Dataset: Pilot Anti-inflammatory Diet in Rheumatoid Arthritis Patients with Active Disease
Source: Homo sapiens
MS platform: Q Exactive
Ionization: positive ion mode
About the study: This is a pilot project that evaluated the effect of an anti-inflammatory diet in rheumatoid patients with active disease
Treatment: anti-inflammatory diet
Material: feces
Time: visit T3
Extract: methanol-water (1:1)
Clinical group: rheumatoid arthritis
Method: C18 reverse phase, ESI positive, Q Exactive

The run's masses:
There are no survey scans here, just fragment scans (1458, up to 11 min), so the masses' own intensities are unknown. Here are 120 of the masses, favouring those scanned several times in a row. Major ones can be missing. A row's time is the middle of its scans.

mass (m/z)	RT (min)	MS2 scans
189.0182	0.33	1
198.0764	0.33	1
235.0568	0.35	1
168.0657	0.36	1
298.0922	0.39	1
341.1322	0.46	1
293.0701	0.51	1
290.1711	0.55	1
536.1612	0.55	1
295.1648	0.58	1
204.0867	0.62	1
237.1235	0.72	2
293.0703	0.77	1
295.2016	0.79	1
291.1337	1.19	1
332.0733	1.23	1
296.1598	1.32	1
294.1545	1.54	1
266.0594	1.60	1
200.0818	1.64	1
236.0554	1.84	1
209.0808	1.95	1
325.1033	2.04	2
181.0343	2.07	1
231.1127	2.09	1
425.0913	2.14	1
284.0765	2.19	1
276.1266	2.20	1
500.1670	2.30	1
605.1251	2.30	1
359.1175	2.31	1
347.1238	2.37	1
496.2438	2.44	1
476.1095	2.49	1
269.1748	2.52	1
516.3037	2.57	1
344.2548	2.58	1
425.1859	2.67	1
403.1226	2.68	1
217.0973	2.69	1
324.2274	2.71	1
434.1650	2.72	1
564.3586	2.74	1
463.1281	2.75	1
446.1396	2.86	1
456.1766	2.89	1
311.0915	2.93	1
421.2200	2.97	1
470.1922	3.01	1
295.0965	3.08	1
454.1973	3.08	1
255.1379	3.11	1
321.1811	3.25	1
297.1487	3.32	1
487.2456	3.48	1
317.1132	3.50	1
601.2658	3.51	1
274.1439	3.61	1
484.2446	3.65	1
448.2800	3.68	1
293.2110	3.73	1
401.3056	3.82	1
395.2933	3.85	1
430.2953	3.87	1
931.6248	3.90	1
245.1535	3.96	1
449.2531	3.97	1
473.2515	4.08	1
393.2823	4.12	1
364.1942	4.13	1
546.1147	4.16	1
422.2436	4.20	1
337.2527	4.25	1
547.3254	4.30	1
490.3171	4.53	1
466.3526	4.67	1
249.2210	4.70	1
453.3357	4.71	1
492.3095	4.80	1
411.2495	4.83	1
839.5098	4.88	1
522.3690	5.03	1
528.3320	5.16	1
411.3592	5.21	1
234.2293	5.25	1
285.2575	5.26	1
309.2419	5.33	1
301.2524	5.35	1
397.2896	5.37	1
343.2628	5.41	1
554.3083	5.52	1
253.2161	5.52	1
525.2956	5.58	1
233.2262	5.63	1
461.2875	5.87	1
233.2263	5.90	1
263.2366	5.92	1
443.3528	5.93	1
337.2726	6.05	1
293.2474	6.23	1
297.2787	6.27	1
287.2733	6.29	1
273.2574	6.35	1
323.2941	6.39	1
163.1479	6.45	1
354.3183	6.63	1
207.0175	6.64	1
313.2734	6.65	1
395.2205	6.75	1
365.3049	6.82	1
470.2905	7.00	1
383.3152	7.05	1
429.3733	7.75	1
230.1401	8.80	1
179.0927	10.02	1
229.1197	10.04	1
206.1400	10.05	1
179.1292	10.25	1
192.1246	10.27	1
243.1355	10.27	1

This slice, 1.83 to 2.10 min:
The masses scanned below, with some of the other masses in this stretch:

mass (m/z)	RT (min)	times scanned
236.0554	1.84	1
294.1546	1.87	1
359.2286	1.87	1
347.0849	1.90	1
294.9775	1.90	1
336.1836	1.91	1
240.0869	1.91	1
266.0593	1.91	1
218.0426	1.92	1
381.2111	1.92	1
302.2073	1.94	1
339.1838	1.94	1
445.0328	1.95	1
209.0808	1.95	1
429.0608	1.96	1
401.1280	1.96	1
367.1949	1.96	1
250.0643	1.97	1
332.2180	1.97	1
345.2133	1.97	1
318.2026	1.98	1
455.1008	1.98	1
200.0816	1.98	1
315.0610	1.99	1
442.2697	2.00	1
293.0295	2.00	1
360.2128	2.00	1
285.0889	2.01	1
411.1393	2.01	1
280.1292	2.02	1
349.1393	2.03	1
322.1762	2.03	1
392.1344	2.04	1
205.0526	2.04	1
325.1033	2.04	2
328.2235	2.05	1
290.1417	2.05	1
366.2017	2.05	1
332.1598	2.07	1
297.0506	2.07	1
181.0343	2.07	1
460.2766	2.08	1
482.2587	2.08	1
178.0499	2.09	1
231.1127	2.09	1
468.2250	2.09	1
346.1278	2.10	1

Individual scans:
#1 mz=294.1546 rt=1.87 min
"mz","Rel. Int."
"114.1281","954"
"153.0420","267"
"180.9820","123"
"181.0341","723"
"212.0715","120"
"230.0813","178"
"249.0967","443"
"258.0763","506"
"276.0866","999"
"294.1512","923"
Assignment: Losses from the precursor: C2H7N to 249.0967. Low-mass fragments fit 114.1281 C7H16N+. No formula scored well. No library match.

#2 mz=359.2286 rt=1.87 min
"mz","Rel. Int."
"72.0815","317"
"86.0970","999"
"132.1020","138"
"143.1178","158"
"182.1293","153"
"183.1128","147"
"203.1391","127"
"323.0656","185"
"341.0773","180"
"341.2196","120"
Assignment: Ion C16H31N4O5+, likely [M+H]+ of C16H30N4O5; structure open. Confidence 0.94.
Peak formulas, by exact mass:
341.2196 C16H29N4O4+ loss of H2O
203.1391 C9H19N2O3+
183.1128 C9H15N2O2+
182.1293 C9H16N3O+
143.1178 C7H15N2O+
132.1020 C6H14NO2+
86.0970 C5H12N+
72.0815 C4H10N+

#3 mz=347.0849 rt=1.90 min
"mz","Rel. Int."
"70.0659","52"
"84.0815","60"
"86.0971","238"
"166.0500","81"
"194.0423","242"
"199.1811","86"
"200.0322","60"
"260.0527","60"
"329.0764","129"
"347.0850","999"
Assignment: Tentative composition C14H16N2NaO7+. Another ion of the same compound would help confirm this. Confidence 0.62.
Peak formulas, by exact mass:
347.0850 C14H16N2NaO7+ (precursor)
260.0527 C11H11NNaO5+ loss of C3H5NO2
200.0322 C9H7NNaO3+
194.0423 C7H9NNaO4+
166.0500 C8H8NO3+
86.0971 C5H12N+
84.0815 C5H10N+
70.0659 C4H8N+

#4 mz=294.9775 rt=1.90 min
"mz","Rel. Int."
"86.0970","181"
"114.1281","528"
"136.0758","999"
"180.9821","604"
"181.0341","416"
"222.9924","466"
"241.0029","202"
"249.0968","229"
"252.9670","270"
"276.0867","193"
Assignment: Likely iron adduct ion: FeC10H9NO6+. Confidence 0.75.

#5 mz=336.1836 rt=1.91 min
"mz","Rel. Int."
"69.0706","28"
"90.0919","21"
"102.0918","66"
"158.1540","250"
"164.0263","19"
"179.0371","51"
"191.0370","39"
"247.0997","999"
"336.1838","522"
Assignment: [M+H]+ of Hydroxychloroquine (C18H26ClN3O); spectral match. CCN(CCO)CCCC(C)Nc1ccnc2cc(Cl)ccc12.
Peak formulas, by exact mass:
336.1838 C18H27ClN3O+ (precursor)
247.0997 C14H16ClN2+ loss of C4H11NO
191.0370 C10H8ClN2+
179.0371 C9H8ClN2+
164.0263 C9H7ClN+
158.1540 C9H20NO+
102.0918 C5H12NO+
90.0919 C4H12NO+
69.0706 C5H9+

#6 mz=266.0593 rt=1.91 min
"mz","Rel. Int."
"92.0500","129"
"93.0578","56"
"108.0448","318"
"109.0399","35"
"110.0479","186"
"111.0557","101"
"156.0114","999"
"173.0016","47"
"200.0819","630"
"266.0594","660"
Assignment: Ion C11H12N3O3S+, likely [M+H]+ of C11H11N3O3S; structure open. Confidence 0.99.
Possible structures for C11H11N3O3S [M+H]+ (probability):
5-Hydroxysulfapyridine, Nc1ccc(S(=O)(=O)Nc2ccc(O)cn2)cc1, p=0.36
Nc1ccc(S(=O)(=O)Nc2ncccc2O)cc1 (in silico), p=0.05
not listed, p=0.59
Peak formulas, by exact mass:
266.0594 C11H12N3O3S+ (precursor)
200.0819 C11H10N3O+ loss of H2O2S
173.0016 C5H5N2O3S+ loss of C6H7N
156.0114 C6H6NO2S+
111.0557 C5H7N2O+
110.0479 C5H6N2O+•
108.0448 C6H6NO+
92.0500 C6H6N+

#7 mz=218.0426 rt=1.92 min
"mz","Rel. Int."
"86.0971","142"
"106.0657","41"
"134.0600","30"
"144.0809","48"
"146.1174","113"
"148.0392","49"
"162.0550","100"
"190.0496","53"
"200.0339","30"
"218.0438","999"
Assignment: Ion formula C9H9NNaO4+; adduct and structure open. Another ion of the same compound would help confirm this.

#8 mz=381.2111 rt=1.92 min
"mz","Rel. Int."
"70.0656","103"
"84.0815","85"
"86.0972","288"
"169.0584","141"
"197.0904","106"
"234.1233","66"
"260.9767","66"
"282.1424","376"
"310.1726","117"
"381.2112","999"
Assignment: Elutes with scan 2, and the two masses fit one molecule, C16H30N4O5, as [M+H]+ there and [M+Na]+ here. That would make the ion C16H30N4NaO5+.
Possible structures for C16H30N4O5 [M+Na]+ (probability):
CCC(C)C(N)C(=O)NC(C(=O)NCC(=O)NCC(=O)O)C(C)CC, p=0.07
Ile-Val-Gln, CCC(C)C(N)C(=O)NC(C(=O)NC(CCC(N)=O)C(=O)O)C(C)C, p=0.05
CC(C)CC(N)C(=O)NC(C)C(=O)NCC(=O)NC(C(=O)O)C(C)C, p=0.05
not listed, p=0.83
Peak formulas, by exact mass:
381.2112 C16H30N4NaO5+ (precursor)
282.1424 C11H21N3NaO4+ loss of C5H9NO
197.0904 C7H14N2NaO3+
169.0584 C5H10N2NaO3+
86.0972 C5H12N+
84.0815 C5H10N+
70.0656 C4H8N+

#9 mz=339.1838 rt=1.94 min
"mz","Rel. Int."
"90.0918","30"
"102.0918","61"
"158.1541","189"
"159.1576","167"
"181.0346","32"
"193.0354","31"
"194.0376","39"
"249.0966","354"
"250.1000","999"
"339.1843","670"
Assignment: Low-mass fragments fit 158.1541 C9H20NO+, 102.0918 C5H12NO+. No formula scored well. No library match.

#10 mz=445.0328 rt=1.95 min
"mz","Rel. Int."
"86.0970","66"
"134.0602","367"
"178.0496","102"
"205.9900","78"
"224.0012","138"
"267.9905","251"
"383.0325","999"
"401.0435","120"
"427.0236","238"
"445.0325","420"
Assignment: Losses from the precursor: H2O to 427.0236, CO2 to 401.0435. Low-mass fragments fit 86.0970 C5H12N+. No formula scored well. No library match.

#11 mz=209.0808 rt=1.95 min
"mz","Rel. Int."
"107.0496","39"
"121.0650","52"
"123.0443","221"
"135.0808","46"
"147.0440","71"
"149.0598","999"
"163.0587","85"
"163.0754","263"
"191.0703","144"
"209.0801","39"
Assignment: Ion formula C11H13O4+; adduct and structure open. Confidence 1.00.
Peak formulas, by exact mass:
209.0801 C11H13O4+ (precursor)
191.0703 C11H11O3+ loss of H2O
163.0754 C10H11O2+ loss of CH2O2
149.0598 C9H9O2+ loss of C2H4O2
147.0440 C9H7O2+ loss of C2H6O2
135.0808 C9H11O+ loss of C2H2O3
123.0443 C7H7O2+ loss of C4H6O2
121.0650 C8H9O+ loss of C3H4O3

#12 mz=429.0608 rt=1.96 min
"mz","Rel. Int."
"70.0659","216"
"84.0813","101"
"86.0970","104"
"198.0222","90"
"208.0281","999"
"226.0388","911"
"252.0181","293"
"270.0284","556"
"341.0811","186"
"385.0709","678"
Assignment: Losses from the precursor: CO2 to 385.0709. Low-mass fragments fit 86.0970 C5H12N+, 84.0813 C5H10N+. No formula scored well. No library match.

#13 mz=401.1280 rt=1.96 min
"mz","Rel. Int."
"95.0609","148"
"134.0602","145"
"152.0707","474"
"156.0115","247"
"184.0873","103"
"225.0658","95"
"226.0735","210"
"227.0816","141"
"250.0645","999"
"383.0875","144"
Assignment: Ion C19H21N4O4S+, likely [M+H]+ of C19H20N4O4S; structure open. Confidence 0.94.
Possible structures for C19H20N4O4S [M+H]+ (probability):
Cc1ncc(CO)c(CNc2ccc(S(=O)(=O)Nc3ccccn3)cc2)c1O (in silico), p=0.22
not listed, p=0.78
Peak formulas, by exact mass:
250.0645 C11H12N3O2S+
184.0873 C11H10N3+
156.0115 C6H6NO2S+
152.0707 C8H10NO2+
134.0602 C8H8NO+
95.0609 C5H7N2+

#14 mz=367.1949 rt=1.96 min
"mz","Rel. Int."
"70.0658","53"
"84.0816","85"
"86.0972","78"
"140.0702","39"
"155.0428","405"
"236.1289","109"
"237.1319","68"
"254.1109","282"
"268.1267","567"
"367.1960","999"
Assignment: Ion C15H28N4NaO5+, likely [M+Na]+ of C15H28N4O5; structure open. Confidence 0.93.
Peak formulas, by exact mass:
367.1960 C15H28N4NaO5+ (precursor)
268.1267 C10H19N3NaO4+ loss of C5H9NO
254.1109 C9H17N3NaO4+
237.1319 C9H18N4NaO2+
236.1289 C13H18NO3+
155.0428 C4H8N2NaO3+
140.0702 C7H10NO2+
86.0972 C5H12N+
84.0816 C5H10N+
70.0658 C4H8N+

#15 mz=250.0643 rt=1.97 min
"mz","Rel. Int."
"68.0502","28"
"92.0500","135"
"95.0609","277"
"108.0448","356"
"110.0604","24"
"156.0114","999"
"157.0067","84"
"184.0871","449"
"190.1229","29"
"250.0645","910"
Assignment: C11H11N3O2S, seen as [M+H]+. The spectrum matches Sulfapyridine, c1cc(N)ccc1S(=O)(=O)Nc1ccccn1 (MSI level 2).
Peak formulas, by exact mass:
250.0645 C11H12N3O2S+ (precursor)
184.0871 C11H10N3+ loss of H2O2S
157.0067 C5H5N2O2S+ loss of C6H7N
156.0114 C6H6NO2S+ loss of C5H6N2
108.0448 C6H6NO+
95.0609 C5H7N2+
92.0500 C6H6N+

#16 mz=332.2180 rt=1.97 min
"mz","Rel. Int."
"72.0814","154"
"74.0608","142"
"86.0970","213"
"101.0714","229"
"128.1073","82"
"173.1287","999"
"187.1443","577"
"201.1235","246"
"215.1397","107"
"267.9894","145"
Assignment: Ion C15H30N3O5+, likely [M+H]+ of C15H29N3O5; structure open. Confidence 0.97.
Possible structures for C15H29N3O5 [M+H]+ (probability):
Thr-Val-Leu, CC(C)CC(NC(=O)C(NC(=O)C(N)C(C)O)C(C)C)C(=O)O, p=0.20
Thr-Val-Ile, CCC(C)C(NC(=O)C(NC(=O)C(N)C(C)O)C(C)C)C(=O)O, p=0.14
not listed, p=0.66
Peak formulas, by exact mass:
215.1397 C10H19N2O3+
201.1235 C9H17N2O3+
187.1443 C9H19N2O2+
173.1287 C8H17N2O2+
128.1073 C7H14NO+
101.0714 C4H9N2O+
86.0970 C5H12N+
74.0608 C3H8NO+
72.0814 C4H10N+

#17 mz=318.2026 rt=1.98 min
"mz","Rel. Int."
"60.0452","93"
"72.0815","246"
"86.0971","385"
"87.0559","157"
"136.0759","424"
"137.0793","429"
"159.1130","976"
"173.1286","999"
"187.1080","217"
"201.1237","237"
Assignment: Ion C14H28N3O5+, likely [M+H]+ of C14H27N3O5; structure open. Confidence 0.97. Class: Carboxylic acids and derivatives.
Possible structures for C14H27N3O5 [M+H]+ (probability):
Ser-Val-Ile, CCC(C)C(NC(=O)C(NC(=O)C(N)CO)C(C)C)C(=O)O, p=0.20
Ser-Val-Leu, CC(C)CC(NC(=O)C(NC(=O)C(N)CO)C(C)C)C(=O)O, p=0.15
Ser-Leu-Val, CC(C)CC(NC(=O)C(N)CO)C(=O)NC(C(=O)O)C(C)C, p=0.07
not listed, p=0.58
Peak formulas, by exact mass:
201.1237 C9H17N2O3+
187.1080 C8H15N2O3+
173.1286 C8H17N2O2+
159.1130 C7H15N2O2+
136.0759 C8H10NO+
87.0559 C3H7N2O+
86.0971 C5H12N+
72.0815 C4H10N+
60.0452 C2H6NO+

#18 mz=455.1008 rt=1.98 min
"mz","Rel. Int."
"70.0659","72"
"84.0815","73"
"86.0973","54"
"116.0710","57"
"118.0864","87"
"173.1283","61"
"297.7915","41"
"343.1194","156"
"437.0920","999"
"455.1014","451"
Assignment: Losses from the precursor: H2O to 437.0920. Low-mass fragments fit 118.0864 C5H12NO2+, 116.0710 C5H10NO2+, 84.0815 C5H10N+. Ranked ion formulas (unconfirmed): C23H20ClN2O6+ 0.12. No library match.

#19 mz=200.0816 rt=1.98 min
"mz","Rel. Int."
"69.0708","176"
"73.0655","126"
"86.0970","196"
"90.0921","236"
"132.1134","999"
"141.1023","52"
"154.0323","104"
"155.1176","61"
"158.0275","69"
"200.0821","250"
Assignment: Low-mass fragments fit 132.1134 C5H14N3O+, 90.0921 C4H12NO+. No formula scored well. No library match.

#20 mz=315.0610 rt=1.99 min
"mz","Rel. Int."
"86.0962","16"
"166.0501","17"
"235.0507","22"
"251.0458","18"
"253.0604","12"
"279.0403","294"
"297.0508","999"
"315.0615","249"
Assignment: Ion C15H11N2O6+, likely [M+H]+ of C15H10N2O6; structure open. Confidence 0.96.
Peak formulas, by exact mass:
315.0615 C15H11N2O6+ (precursor)
297.0508 C15H9N2O5+ loss of H2O

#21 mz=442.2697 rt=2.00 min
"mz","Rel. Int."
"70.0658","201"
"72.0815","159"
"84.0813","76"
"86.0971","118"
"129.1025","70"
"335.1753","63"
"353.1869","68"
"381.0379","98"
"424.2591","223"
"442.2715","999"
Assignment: Formula only (level 4): C25H35N3O4, [M+H]+.
Peak formulas, by exact mass:
442.2715 C25H36N3O4+ (precursor)
424.2591 C25H34N3O3+ loss of H2O
353.1869 C21H25N2O3+ loss of C4H11NO
129.1025 C6H13N2O+
86.0971 C5H12N+
84.0813 C5H10N+
72.0815 C4H10N+
70.0658 C4H8N+

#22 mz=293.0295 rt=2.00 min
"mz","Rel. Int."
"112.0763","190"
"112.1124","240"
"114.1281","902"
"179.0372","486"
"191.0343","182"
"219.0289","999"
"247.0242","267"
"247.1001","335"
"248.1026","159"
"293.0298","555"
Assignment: Losses from the precursor: CH2O2 to 247.0242, C2H2O3 to 219.0289. No formula scored well. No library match.

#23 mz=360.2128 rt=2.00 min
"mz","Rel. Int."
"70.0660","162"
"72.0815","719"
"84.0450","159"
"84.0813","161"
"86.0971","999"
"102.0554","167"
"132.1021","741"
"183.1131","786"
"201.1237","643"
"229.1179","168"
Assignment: Tentatively Glu-Val-Leu, CC(C)CC(NC(=O)C(NC(=O)C(N)CCC(=O)O)C(C)C)C(=O)O or a related isomer (C16H29N3O6, [M+H]+). Confidence 0.52.
Peak formulas, by exact mass:
229.1179 C10H17N2O4+
201.1237 C9H17N2O3+
183.1131 C9H15N2O2+
132.1021 C6H14NO2+
102.0554 C4H8NO2+
86.0971 C5H12N+
84.0813 C5H10N+
84.0450 C4H6NO+
72.0815 C4H10N+
70.0660 C4H8N+

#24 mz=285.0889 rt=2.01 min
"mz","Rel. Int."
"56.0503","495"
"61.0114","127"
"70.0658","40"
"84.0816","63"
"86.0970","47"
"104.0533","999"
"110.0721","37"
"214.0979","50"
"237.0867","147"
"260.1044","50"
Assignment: [M+H]+ of C12H16N2O4S; best candidate, uncertain: CSCCC(N)C(=O)Nc1ccc(O)c(C(=O)O)c1. Confidence 0.53.
Possible structures for C12H16N2O4S [M+H]+ (probability):
CSCCC(N)C(=O)Nc1ccc(O)c(C(=O)O)c1, p=0.53
not listed, p=0.47
Peak formulas, by exact mass:
237.0867 C11H13N2O4+ loss of CH4S
104.0533 C4H10NS+
86.0970 C5H12N+
84.0816 C5H10N+
61.0114 C2H5S+
56.0503 C3H6N+

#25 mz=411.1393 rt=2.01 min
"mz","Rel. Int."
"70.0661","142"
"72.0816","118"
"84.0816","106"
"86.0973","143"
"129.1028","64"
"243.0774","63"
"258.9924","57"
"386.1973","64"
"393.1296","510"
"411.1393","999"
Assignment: Losses from the precursor: H2O to 393.1296. Ranked ion formulas (unconfirmed): C18H23N2O9+ 0.72. The first would be C18H22N2O9 as [M+H]+. Assuming C18H23N2O9+: assigned product ions: 393.1296 C18H21N2O8+, 243.0774 C13H11N2O3+, 129.1028 C6H13N2O+, 86.0973 C5H12N+, 84.0816 C5H10N+, 72.0816 C4H10N+, 70.0661 C4H8N+. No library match.

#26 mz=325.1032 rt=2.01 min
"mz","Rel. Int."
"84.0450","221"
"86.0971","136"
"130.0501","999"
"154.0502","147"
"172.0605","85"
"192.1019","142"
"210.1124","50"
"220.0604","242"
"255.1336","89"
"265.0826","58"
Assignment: Ion C14H17N2O7+, likely [M+H]+ of C14H16N2O7; structure open. Confidence 0.97.
Possible structures for C14H16N2O7 [M+H]+ (probability):
CC(=O)NC(CCC(=O)Nc1ccc(O)c(C(=O)O)c1)C(=O)O (in silico), p=0.15
CC(=O)NC(CCC(=O)Nc1cc(O)cc(C(=O)O)c1)C(=O)O (in silico), p=0.03
not listed, p=0.82
Peak formulas, by exact mass:
265.0826 C12H13N2O5+ loss of C2H4O2
220.0604 C11H10NO4+
210.1124 C11H16NO3+
192.1019 C11H14NO2+
172.0605 C7H10NO4+
154.0502 C7H8NO3+
130.0501 C5H8NO3+
86.0971 C5H12N+
84.0450 C4H6NO+

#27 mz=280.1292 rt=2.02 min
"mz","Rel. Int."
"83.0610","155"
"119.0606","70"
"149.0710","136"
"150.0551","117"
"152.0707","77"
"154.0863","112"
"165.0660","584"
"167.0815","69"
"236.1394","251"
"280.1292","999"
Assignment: Losses from the precursor: CO2 to 236.1394. Ranked ion formulas (unconfirmed): C13H18N3O4+ 0.73. The first would be C13H17N3O4 as [M+H]+. Assuming C13H18N3O4+: assigned ions: 236.1394 C12H18N3O2+, 167.0815 C8H11N2O2+, 165.0660 C8H9N2O2+, 154.0863 C8H12NO2+, 152.0707 C8H10NO2+, 150.0551 C8H8NO2+, 149.0710 C8H9N2O+, 119.0606 C7H7N2+, 83.0610 C4H7N2+. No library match.

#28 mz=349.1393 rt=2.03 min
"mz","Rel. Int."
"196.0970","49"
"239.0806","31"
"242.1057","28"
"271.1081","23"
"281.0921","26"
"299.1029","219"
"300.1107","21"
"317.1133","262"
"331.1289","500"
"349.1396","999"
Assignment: Ion C17H21N2O6+, likely [M+H]+ of C17H20N2O6; structure open. Confidence 0.86.
Peak formulas, by exact mass:
349.1396 C17H21N2O6+ (precursor)
331.1289 C17H19N2O5+ loss of H2O
317.1133 C16H17N2O5+ loss of CH4O
299.1029 C16H15N2O4+
281.0921 C16H13N2O3+
271.1081 C15H15N2O3+ loss of C2H6O3
196.0970 C10H14NO3+

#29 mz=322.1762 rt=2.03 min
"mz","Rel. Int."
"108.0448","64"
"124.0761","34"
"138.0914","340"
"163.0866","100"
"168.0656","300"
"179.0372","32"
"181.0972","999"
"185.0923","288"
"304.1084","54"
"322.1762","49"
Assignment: Tentative composition C16H24N3O4+. Another ion of the same compound would help confirm this. Confidence 0.50.
Peak formulas, by exact mass:
322.1762 C16H24N3O4+ (precursor)
185.0923 C8H13N2O3+
181.0972 C9H13N2O2+
168.0656 C8H10NO3+
163.0866 C9H11N2O+
138.0914 C8H12NO+
108.0448 C6H6NO+

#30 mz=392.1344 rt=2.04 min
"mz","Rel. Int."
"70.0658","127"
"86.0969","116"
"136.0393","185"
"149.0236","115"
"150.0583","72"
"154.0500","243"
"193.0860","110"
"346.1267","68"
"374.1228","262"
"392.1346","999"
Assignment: Tentative composition C19H22NO8+. Confidence 0.59.
Peak formulas, by exact mass:
392.1346 C19H22NO8+ (precursor)
374.1228 C19H20NO7+ loss of H2O
193.0860 C11H13O3+
154.0500 C7H8NO3+
149.0236 C8H5O3+
136.0393 C7H6NO2+
86.0969 C5H12N+
70.0658 C4H8N+

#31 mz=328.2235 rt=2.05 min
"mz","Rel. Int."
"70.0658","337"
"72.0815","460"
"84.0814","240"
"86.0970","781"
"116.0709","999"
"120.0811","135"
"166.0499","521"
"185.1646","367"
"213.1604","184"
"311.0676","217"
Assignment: Ion C16H30N3O4+, likely [M+H]+ of C16H29N3O4; structure open. Confidence 0.94.
Possible structures for C16H29N3O4 [M+H]+ (probability):
Ile-Val-Pro, CCC(C)C(N)C(=O)NC(C(=O)N1CCCC1C(=O)O)C(C)C, p=0.10
Val-Ile-Pro, CCC(C)C(NC(=O)C(N)C(C)C)C(=O)N1CCCC1C(=O)O, p=0.08
Leu-Val-Pro, CC(C)CC(N)C(=O)NC(C(=O)N1CCCC1C(=O)O)C(C)C, p=0.06
Val-Leu-Pro, CC(C)CC(NC(=O)C(N)C(C)C)C(=O)N1CCCC1C(=O)O, p=0.04
not listed, p=0.72
Peak formulas, by exact mass:
213.1604 C11H21N2O2+
185.1646 C10H21N2O+
166.0499 C8H8NO3+
120.0811 C8H10N+
116.0709 C5H10NO2+
86.0970 C5H12N+
84.0814 C5H10N+
72.0815 C4H10N+
70.0658 C4H8N+

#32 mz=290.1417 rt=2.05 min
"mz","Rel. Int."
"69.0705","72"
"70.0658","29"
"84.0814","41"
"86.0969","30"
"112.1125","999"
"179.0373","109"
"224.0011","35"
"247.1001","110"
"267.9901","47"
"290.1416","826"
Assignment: Ion formula C16H21ClN3+; adduct and structure open. Confidence 0.92.
Peak formulas, by exact mass:
290.1416 C16H21ClN3+ (precursor)
247.1001 C14H16ClN2+ loss of C2H5N
179.0373 C9H8ClN2+
112.1125 C7H14N+
84.0814 C5H10N+
69.0705 C5H9+

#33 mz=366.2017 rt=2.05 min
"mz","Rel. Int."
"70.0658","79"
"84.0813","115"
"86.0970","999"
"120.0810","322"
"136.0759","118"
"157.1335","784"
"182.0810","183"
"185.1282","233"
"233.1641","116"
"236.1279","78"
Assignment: Ion C18H28N3O5+, likely [M+H]+ of C18H27N3O5; structure open. Confidence 0.99. Class: Polypeptides.
Possible structures for C18H27N3O5 [M+H]+ (probability):
Ile-Ala-Tyr, CCC(C)C(N)C(=O)NC(C)C(=O)NC(Cc1ccc(O)cc1)C(=O)O, p=0.17
Ala-Ile-Tyr, CCC(C)C(NC(=O)C(C)N)C(=O)NC(Cc1ccc(O)cc1)C(=O)O, p=0.10
Leu-Ala-Tyr, CC(C)CC(N)C(=O)NC(C)C(=O)NC(Cc1ccc(O)cc1)C(=O)O, p=0.06
not listed, p=0.67
Peak formulas, by exact mass:
236.1279 C13H18NO3+
185.1282 C9H17N2O2+
182.0810 C9H12NO3+
157.1335 C8H17N2O+
136.0759 C8H10NO+
120.0810 C8H10N+
86.0970 C5H12N+
84.0813 C5H10N+
70.0658 C4H8N+

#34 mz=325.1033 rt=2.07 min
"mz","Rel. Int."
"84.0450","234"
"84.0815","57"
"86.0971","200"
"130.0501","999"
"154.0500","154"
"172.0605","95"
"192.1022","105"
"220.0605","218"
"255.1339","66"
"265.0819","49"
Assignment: Ion C14H17N2O7+, likely [M+H]+ of C14H16N2O7; structure open. Confidence 0.96.
Possible structures for C14H16N2O7 [M+H]+ (probability):
CC(=O)NC(CCC(=O)Nc1ccc(O)c(C(=O)O)c1)C(=O)O (in silico), p=0.15
CC(=O)NC(CCC(=O)Nc1cc(O)cc(C(=O)O)c1)C(=O)O (in silico), p=0.03
not listed, p=0.82
Peak formulas, by exact mass:
265.0819 C12H13N2O5+ loss of C2H4O2
220.0605 C11H10NO4+
192.1022 C11H14NO2+
172.0605 C7H10NO4+
154.0500 C7H8NO3+
130.0501 C5H8NO3+
86.0971 C5H12N+
84.0815 C5H10N+
84.0450 C4H6NO+

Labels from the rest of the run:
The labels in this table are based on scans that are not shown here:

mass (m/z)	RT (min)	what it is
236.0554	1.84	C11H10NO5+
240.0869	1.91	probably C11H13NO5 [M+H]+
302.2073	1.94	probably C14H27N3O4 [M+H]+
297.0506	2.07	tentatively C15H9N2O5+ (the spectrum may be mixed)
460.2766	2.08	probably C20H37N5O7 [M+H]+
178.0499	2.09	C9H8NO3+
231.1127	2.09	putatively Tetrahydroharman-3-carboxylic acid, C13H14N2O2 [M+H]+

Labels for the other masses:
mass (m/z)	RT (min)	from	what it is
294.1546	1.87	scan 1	unknown
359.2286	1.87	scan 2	probably C16H30N4O5 [M+H]+
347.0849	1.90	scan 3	tentatively C14H16N2NaO7+
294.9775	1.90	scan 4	probably an iron adduct ion
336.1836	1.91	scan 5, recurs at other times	putatively Hydroxychloroquine, C18H26ClN3O [M+H]+ (perhaps background, or a peak's tail)
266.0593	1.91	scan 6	probably C11H11N3O3S [M+H]+
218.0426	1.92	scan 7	probably C9H9NNaO4+
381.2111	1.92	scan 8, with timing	probably [M+Na]+ of the molecule that gives 359.2286 (C16H30N4O5)
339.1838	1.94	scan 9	unknown
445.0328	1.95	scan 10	unknown
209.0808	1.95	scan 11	C11H13O4+
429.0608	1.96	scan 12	unknown
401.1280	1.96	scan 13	probably C19H20N4O4S [M+H]+
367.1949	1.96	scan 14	probably C15H28N4O5 [M+Na]+
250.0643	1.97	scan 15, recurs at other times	putatively Sulfapyridine, C11H11N3O2S [M+H]+, often an added standard (perhaps background, or a peak's tail)
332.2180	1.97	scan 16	probably C15H29N3O5 [M+H]+
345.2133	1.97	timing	probably [M+H]+ of the molecule that gives 367.1949 (C15H28N4O5)
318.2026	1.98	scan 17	probably C14H27N3O5 [M+H]+
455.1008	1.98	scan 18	unknown
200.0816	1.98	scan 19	unknown
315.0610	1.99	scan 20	probably C15H10N2O6 [M+H]+
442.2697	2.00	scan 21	probably C25H35N3O4 [M+H]+
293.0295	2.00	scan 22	unknown
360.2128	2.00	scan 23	tentatively Glu-Val-Leu or an isomer, C16H29N3O6 [M+H]+
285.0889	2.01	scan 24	tentatively CSCCC(N)C(=O)Nc1ccc(O)c(C(=O)O)c1, C12H16N2O4S [M+H]+
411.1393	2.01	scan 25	unknown
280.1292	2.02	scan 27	unknown
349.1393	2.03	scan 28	probably C17H20N2O6 [M+H]+
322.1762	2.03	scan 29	tentatively C16H24N3O4+
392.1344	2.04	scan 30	tentatively C19H22NO8+
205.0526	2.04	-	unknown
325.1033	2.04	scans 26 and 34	probably C14H16N2O7 [M+H]+
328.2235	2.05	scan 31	probably C16H29N3O4 [M+H]+
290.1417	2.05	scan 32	C16H21ClN3+
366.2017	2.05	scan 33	probably C18H27N3O5 [M+H]+
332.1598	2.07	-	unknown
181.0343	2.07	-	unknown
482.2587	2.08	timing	probably [M+Na]+ of the molecule that gives 460.2766 (C20H37N5O7)
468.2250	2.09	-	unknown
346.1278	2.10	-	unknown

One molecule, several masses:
- At 1.87 min, 2 masses probably come from one molecule, C16H30N4O5: 359.2286 [M+H]+ and 381.2111 [M+Na]+.
- At 1.96 min, 2 masses probably come from one molecule, C15H28N4O5: 367.1949 [M+Na]+ and 345.2133 [M+H]+.
- At 2.08 min, 2 masses probably come from one molecule, C20H37N5O7: 460.2766 [M+H]+ and 482.2587 [M+Na]+.